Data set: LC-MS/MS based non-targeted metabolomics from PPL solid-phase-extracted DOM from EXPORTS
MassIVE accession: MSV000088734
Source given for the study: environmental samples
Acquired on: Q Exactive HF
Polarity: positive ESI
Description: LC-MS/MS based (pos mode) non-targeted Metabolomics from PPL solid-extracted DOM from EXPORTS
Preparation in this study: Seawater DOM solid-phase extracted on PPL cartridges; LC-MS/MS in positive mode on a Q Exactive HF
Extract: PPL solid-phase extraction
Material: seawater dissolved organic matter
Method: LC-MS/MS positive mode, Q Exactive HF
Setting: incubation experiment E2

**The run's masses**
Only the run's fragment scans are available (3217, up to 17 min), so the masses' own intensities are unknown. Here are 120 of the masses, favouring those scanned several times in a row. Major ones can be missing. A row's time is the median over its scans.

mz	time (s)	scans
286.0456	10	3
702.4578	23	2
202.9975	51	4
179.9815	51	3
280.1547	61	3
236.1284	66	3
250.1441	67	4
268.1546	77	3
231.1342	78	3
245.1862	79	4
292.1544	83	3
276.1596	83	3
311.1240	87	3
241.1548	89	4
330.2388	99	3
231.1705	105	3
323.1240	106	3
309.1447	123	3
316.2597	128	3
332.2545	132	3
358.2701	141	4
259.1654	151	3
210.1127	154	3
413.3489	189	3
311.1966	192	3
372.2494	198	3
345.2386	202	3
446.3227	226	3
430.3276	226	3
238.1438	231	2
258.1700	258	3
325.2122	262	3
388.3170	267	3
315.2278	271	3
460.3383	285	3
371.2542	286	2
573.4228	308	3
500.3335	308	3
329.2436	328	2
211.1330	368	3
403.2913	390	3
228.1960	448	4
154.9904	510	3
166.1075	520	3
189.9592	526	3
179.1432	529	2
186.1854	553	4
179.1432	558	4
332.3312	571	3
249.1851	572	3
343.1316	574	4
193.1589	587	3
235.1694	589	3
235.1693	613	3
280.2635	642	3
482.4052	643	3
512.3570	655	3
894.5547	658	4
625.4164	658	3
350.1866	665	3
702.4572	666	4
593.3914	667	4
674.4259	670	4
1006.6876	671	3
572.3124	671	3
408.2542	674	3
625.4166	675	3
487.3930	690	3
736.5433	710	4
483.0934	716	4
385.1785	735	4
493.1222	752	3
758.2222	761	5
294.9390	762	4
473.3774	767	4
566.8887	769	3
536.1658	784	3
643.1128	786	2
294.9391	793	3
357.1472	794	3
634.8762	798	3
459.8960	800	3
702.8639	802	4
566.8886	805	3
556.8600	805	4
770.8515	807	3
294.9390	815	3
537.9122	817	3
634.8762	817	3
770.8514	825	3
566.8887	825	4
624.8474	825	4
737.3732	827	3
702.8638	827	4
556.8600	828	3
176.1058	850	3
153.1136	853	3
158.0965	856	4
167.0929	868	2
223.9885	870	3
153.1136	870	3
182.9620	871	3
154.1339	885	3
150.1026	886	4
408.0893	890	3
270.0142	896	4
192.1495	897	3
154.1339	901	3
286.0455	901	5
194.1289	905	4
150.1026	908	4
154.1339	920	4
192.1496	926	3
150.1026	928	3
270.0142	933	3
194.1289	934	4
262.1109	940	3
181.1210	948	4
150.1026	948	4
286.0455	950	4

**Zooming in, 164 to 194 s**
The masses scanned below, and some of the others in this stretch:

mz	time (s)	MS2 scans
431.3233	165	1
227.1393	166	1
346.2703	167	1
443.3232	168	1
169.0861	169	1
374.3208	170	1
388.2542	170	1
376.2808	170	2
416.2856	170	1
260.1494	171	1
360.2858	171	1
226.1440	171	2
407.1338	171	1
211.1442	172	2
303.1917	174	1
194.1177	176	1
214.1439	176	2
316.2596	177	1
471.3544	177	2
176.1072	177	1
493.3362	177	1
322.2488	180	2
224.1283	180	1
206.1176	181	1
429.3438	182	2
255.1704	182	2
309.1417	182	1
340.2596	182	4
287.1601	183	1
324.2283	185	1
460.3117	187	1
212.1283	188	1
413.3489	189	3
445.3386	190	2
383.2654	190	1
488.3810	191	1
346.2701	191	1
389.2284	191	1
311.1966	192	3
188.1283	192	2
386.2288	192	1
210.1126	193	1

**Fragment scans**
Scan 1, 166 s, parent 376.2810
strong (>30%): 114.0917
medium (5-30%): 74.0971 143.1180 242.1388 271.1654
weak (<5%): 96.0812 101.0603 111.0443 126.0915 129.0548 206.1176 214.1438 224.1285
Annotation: Best ion formula, uncertain: C18H38N3O5+. Another ion of the same compound would help confirm this. Estimated probability 0.62.
Assigned peaks:
  74.0971 = C4H12N+
  114.0917 = C6H12NO+
  143.1180 = C7H15N2O+

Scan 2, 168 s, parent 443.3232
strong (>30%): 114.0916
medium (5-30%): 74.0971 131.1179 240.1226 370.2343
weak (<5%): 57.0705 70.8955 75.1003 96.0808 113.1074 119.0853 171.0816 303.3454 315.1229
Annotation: Tentative formulas, best first: C22H43N4O5+ 0.67. If right, neutral C22H42N4O5, [M+H]+. Under C22H43N4O5+: assigned product ions: 370.2343 C18H32N3O5+, 131.1179 C6H15N2O+, 114.0916 C6H12NO+, 74.0971 C4H12N+.

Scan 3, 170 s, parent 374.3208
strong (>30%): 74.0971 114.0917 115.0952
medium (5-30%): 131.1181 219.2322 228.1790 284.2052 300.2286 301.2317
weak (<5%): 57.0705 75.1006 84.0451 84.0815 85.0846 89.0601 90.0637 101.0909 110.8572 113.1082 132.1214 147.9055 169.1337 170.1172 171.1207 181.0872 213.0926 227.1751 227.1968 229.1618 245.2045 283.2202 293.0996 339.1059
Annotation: Fragments with one fitting formula: 131.1181 C6H15N2O+, 114.0917 C6H12NO+, 74.0971 C4H12N+.

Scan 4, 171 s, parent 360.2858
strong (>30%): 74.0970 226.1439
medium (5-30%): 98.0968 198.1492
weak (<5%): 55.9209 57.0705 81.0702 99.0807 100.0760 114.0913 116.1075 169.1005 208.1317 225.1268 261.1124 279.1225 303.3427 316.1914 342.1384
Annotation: Tentative formulas, best first: C18H38N3O4+ 0.60. Under C18H38N3O4+: fragments: 198.1492 C11H20NO2+, 98.0968 C6H12N+, 74.0970 C4H12N+, 57.0705 C4H9+.

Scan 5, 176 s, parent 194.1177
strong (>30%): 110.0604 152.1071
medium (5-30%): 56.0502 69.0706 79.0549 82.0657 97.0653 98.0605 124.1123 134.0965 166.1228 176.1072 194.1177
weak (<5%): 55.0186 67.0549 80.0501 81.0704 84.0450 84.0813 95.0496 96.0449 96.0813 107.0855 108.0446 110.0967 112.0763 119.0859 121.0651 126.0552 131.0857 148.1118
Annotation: Ion formula C11H16NO2+; adduct and structure open. Estimated probability 1.00.
Assigned peaks:
  56.0502 = C3H6N+
  69.0706 = C5H9+
  79.0549 = C6H7+
  82.0657 = C5H8N+
  96.0813 = C6H10N+ (C5H6O2 lost)
  97.0653 = C6H9O+ (C5H7NO lost)
  98.0605 = C5H8NO+ (C6H8O lost)
  110.0604 = C6H8NO+ (C5H8O lost)
  124.1123 = C8H14N+ (C3H2O2 lost)
  131.0857 = C10H11+ (CH5NO2 lost)
  134.0965 = C9H12N+ (C2H4O2 lost)
  152.1071 = C9H14NO+ (C2H2O lost)
  166.1228 = C10H16NO+ (CO lost)
  176.1072 = C11H14NO+ (H2O lost)
  194.1177 = C11H16NO2+ (precursor)

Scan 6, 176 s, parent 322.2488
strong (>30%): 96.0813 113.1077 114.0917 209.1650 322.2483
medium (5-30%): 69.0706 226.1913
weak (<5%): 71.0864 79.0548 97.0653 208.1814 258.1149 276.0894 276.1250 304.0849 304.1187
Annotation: Best ion formula, uncertain: C18H32N3O2+. Estimated probability 0.83.
Assigned peaks:
  69.0706 = C5H9+
  96.0813 = C6H10N+
  113.1077 = C6H13N2+
  114.0917 = C6H12NO+
  209.1650 = C12H21N2O+
  226.1913 = C12H24N3O+ (C6H8O lost)
  322.2483 = C18H32N3O2+ (precursor)

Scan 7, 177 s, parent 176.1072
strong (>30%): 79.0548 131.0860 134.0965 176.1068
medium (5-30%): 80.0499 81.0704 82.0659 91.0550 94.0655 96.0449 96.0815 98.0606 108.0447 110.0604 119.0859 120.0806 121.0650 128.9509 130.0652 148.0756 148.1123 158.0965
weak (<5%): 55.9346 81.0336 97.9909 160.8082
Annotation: Ion formula C11H14NO+; adduct and structure open. Estimated probability 1.00.
Assigned peaks:
  79.0548 = C6H7+ (C5H7NO lost)
  80.0499 = C5H6N+ (C6H8O lost)
  81.0336 = C5H5O+ (C6H9N lost)
  81.0704 = C6H9+ (C5H5NO lost)
  82.0659 = C5H8N+ (C6H6O lost)
  91.0550 = C7H7+ (C4H7NO lost)
  94.0655 = C6H8N+ (C5H6O lost)
  96.0449 = C5H6NO+ (C6H8 lost)
  96.0815 = C6H10N+ (C5H4O lost)
  98.0606 = C5H8NO+ (C6H6 lost)
  108.0447 = C6H6NO+ (C5H8 lost)
  110.0604 = C6H8NO+ (C5H6 lost)
  119.0859 = C9H11+ (C2H3NO lost)
  120.0806 = C8H10N+ (C3H4O lost)
  121.0650 = C8H9O+ (C3H5N lost)
  130.0652 = C9H8N+ (C2H6O lost)
  131.0860 = C10H11+ (CH3NO lost)
  134.0965 = C9H12N+ (C2H2O lost)
  148.0756 = C9H10NO+ (C2H4 lost)
  148.1123 = C10H14N+ (CO lost)
  158.0965 = C11H12N+ (H2O lost)
  176.1068 = C11H14NO+ (precursor)

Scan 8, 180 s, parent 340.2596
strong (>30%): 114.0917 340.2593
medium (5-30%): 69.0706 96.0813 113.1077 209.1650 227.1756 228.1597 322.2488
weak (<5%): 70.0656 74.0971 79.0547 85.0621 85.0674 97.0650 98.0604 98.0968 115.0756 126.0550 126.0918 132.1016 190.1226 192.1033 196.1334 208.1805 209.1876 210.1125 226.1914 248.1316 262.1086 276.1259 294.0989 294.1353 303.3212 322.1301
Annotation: Ion formula C18H34N3O3+; adduct and structure open. Estimated probability 0.99.
Assigned peaks:
  69.0706 = C5H9+
  74.0971 = C4H12N+
  96.0813 = C6H10N+
  113.1077 = C6H13N2+
  114.0917 = C6H12NO+
  132.1016 = C6H14NO2+
  209.1650 = C12H21N2O+
  226.1914 = C12H24N3O+
  227.1756 = C12H23N2O2+
  228.1597 = C12H22NO3+
  340.2593 = C18H34N3O3+ (precursor)

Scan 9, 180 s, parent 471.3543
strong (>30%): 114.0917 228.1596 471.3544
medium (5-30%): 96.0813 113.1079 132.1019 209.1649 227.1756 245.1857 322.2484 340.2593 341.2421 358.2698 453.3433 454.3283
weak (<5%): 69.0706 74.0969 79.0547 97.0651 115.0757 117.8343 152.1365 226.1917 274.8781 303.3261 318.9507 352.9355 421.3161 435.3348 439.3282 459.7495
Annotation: [M+H]+ of C24H46N4O5, probably NCCCCCC(=O)NCCCCCC(=O)NCCCCCC(=O)NCCCCCC(=O)O. Estimated probability 0.77.
Chance of each structure for C24H46N4O5 [M+H]+:
  77% NCCCCCC(=O)NCCCCCC(=O)NCCCCCC(=O)NCCCCCC(=O)O
  23% none of these
Assigned peaks:
  69.0706 = C5H9+
  74.0969 = C4H12N+ (*CCCCN)
  79.0547 = C6H7+
  96.0813 = C6H10N+
  113.1079 = C6H13N2+
  114.0917 = C6H12NO+ (*C(=O)CCCCCN)
  132.1019 = C6H14NO2+ (*NCCCCCC(=O)O)
  209.1649 = C12H21N2O+
  226.1917 = C12H24N3O+
  227.1756 = C12H23N2O2+ (*C(=O)CCCCCNC(=O)CCCCCN)
  228.1596 = C12H22NO3+ (*CCCCCC(=O)NCCCCCC(=O)O)
  454.3283 = C24H44N3O5+ (NH3 lost)
  471.3544 = C24H47N4O5+ (precursor)

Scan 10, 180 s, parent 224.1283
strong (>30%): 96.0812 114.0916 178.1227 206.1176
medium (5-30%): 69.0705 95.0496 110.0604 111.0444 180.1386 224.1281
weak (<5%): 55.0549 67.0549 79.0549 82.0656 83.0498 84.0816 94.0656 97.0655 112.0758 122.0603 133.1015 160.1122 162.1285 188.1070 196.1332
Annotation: Ion formula C12H18NO3+; adduct and structure open. Estimated probability 1.00.
Assigned peaks:
  69.0705 = C5H9+
  79.0549 = C6H7+
  95.0496 = C6H7O+
  96.0812 = C6H10N+
  110.0604 = C6H8NO+
  111.0444 = C6H7O2+
  114.0916 = C6H12NO+
  160.1122 = C11H14N+ (CH2O2 + H2O lost)
  178.1227 = C11H16NO+ (CH2O2 lost)
  180.1386 = C11H18NO+ (CO2 lost)
  206.1176 = C12H16NO2+ (H2O lost)
  224.1281 = C12H18NO3+ (precursor)

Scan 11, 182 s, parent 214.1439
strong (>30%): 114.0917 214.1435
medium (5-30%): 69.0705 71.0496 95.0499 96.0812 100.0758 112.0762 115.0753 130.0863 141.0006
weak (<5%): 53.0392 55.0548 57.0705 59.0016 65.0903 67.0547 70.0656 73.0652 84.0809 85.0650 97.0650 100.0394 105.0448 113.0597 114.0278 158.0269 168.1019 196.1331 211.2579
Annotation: Ion formula C11H20NO3+; adduct and structure open. Estimated probability 1.00.
Assigned peaks:
  53.0392 = C4H5+
  55.0548 = C4H7+
  57.0705 = C4H9+
  67.0547 = C5H7+
  69.0705 = C5H9+
  70.0656 = C4H8N+
  71.0496 = C4H7O+
  73.0652 = C4H9O+
  85.0650 = C5H9O+
  95.0499 = C6H7O+
  96.0812 = C6H10N+
  97.0650 = C6H9O+
  100.0394 = C4H6NO2+
  100.0758 = C5H10NO+
  112.0762 = C6H10NO+
  113.0597 = C6H9O2+
  114.0917 = C6H12NO+
  115.0753 = C6H11O2+ (C5H9NO lost)
  130.0863 = C6H12NO2+ (C5H8O lost)
  168.1019 = C9H14NO2+ (C2H6O lost)
  196.1331 = C11H18NO2+ (H2O lost)
  214.1435 = C11H20NO3+ (precursor)

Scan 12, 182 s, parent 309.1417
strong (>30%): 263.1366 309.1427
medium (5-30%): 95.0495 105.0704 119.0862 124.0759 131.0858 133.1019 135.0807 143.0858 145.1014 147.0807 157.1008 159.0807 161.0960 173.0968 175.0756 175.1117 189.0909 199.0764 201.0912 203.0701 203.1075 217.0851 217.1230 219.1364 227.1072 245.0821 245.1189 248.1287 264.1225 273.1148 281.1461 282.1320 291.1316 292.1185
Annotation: Ion formula C13H22N2NaO5+; adduct and structure open. Another ion of the same compound would help confirm this. Estimated probability 0.96.
Assigned peaks:
  95.0495 = C6H7O+
  105.0704 = C8H9+
  119.0862 = C9H11+
  124.0759 = C7H10NO+
  131.0858 = C10H11+
  133.1019 = C10H13+
  135.0807 = C9H11O+
  143.0858 = C11H11+
  145.1014 = C11H13+
  147.0807 = C10H11O+
  157.1008 = C12H13+
  159.0807 = C11H11O+
  161.0960 = C11H13O+
  173.0968 = C12H13O+
  175.0756 = C11H11O2+
  175.1117 = C12H15O+
  189.0909 = C12H13O2+
  203.0701 = C12H11O3+
  217.0851 = C11H14NaO3+ (C2H8N2O2 lost)
  219.1364 = C12H20NaO2+ (CH2N2O3 lost)
  263.1366 = C12H20N2NaO3+ (CH2O2 lost)
  282.1320 = C12H21NNaO5+ (HCN lost)
  291.1316 = C13H20N2NaO4+ (H2O lost)
  309.1427 = C13H22N2NaO5+ (precursor)

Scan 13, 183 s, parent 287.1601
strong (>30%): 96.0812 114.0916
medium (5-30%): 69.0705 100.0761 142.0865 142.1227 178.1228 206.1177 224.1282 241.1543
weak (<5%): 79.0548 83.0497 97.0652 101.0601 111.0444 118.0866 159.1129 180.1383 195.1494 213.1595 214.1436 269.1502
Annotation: Ion formula C13H23N2O5+; adduct and structure open. Estimated probability 0.99.
Assigned peaks:
  69.0705 = C5H9+
  96.0812 = C6H10N+
  100.0761 = C5H10NO+
  114.0916 = C6H12NO+
  142.0865 = C7H12NO2+
  142.1227 = C8H16NO+
  178.1228 = C11H16NO+
  195.1494 = C11H19N2O+ (C2H4O4 lost)
  206.1177 = C12H16NO2+
  214.1436 = C11H20NO3+ (C2H3NO2 lost)
  224.1282 = C12H18NO3+ (CH5NO2 lost)
  269.1502 = C13H21N2O4+ (H2O lost)

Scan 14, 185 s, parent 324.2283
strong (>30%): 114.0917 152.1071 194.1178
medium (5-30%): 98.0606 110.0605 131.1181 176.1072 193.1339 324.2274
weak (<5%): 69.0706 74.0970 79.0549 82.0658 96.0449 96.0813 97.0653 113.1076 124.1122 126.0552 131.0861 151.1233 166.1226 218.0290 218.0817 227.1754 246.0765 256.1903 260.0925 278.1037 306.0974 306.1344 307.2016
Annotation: Ion formula C17H30N3O3+; adduct and structure open. Estimated probability 1.00.
Assigned peaks:
  69.0706 = C5H9+
  98.0606 = C5H8NO+
  110.0605 = C6H8NO+
  114.0917 = C6H12NO+
  131.1181 = C6H15N2O+
  152.1071 = C9H14NO+
  166.1226 = C10H16NO+
  176.1072 = C11H14NO+
  193.1339 = C11H17N2O+
  194.1178 = C11H16NO2+
  324.2274 = C17H30N3O3+ (precursor)

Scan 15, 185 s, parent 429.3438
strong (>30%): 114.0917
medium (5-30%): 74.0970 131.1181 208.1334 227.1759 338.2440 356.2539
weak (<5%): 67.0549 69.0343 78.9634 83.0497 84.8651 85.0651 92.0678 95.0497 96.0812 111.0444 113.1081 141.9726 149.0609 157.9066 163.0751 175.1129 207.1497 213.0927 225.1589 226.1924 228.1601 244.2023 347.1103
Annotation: Tentative formulas, best first: C22H45N4O4+ 0.21. Fragments with one fitting formula: 131.1181 C6H15N2O+, 114.0917 C6H12NO+, 74.0970 C4H12N+.

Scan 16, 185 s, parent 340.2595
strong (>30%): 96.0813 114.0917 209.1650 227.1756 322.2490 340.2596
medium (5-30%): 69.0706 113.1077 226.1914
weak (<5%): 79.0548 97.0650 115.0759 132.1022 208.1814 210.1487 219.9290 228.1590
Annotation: Ion formula C18H34N3O3+; adduct and structure open. Estimated probability 0.99.
Assigned peaks:
  69.0706 = C5H9+
  96.0813 = C6H10N+
  113.1077 = C6H13N2+
  114.0917 = C6H12NO+
  209.1650 = C12H21N2O+
  226.1914 = C12H24N3O+
  227.1756 = C12H23N2O2+
  322.2490 = C18H32N3O2+ (H2O lost)
  340.2596 = C18H34N3O3+ (precursor)

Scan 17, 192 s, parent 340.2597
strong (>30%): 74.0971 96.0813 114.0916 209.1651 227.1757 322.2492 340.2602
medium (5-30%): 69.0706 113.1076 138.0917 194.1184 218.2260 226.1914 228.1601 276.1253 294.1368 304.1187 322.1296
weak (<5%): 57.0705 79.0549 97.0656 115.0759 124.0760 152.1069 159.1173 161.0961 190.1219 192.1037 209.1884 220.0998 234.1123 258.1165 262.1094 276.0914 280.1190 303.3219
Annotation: Ion formula C18H34N3O3+; adduct and structure open. Estimated probability 0.99.
Assigned peaks:
  57.0705 = C4H9+
  69.0706 = C5H9+
  74.0971 = C4H12N+
  79.0549 = C6H7+
  96.0813 = C6H10N+
  97.0656 = C6H9O+
  113.1076 = C6H13N2+
  114.0916 = C6H12NO+
  138.0917 = C8H12NO+
  152.1069 = C9H14NO+
  194.1184 = C11H16NO2+
  209.1651 = C12H21N2O+
  226.1914 = C12H24N3O+
  227.1757 = C12H23N2O2+
  228.1601 = C12H22NO3+
  322.2492 = C18H32N3O2+ (H2O lost)
  340.2602 = C18H34N3O3+ (precursor)

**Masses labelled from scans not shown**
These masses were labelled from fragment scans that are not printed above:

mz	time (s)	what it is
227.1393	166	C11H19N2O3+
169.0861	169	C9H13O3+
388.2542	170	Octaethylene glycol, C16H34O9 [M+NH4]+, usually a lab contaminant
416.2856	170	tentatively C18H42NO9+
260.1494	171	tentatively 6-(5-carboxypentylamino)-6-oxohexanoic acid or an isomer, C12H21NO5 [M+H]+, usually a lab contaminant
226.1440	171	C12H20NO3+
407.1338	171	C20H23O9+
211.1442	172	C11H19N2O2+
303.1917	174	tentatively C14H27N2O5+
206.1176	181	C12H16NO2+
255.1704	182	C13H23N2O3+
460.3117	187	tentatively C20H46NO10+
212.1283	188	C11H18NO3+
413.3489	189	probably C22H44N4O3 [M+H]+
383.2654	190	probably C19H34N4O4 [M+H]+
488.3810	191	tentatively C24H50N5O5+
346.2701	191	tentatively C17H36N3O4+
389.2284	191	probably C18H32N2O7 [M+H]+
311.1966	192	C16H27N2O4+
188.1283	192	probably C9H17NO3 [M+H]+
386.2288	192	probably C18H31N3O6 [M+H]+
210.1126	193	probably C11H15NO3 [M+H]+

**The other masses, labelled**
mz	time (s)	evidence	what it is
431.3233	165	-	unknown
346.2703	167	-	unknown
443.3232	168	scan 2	unknown
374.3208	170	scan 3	unknown
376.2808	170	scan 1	tentatively C18H38N3O5+
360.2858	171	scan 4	unknown
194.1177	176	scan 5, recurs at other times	C11H16NO2+ (perhaps background, or a peak's tail)
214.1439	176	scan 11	C11H20NO3+
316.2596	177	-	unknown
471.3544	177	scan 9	likely NCCCCCC(=O)NCCCCCC(=O)NCCCCCC(=O)NCCCCCC(=O)O, C24H46N4O5 [M+H]+, usually a lab contaminant
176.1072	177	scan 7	C11H14NO+
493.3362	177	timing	probably [M+Na]+ of the molecule that gives 471.3544 (C24H46N4O5), usually a lab contaminant
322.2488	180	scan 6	tentatively C18H32N3O2+
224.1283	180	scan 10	C12H18NO3+
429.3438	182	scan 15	unknown
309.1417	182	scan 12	probably C13H22N2NaO5+
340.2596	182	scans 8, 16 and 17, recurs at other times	C18H34N3O3+ (perhaps background, or a peak's tail)
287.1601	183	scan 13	C13H23N2O5+
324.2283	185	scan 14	C17H30N3O3+
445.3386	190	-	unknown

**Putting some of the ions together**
- At 177 s, 2 masses probably come from one molecule, likely NCCCCCC(=O)NCCCCCC(=O)NCCCCCC(=O)NCCCCCC(=O)O (C24H46N4O5), usually a lab contaminant: 471.3544 [M+H]+ and 493.3362 [M+Na]+.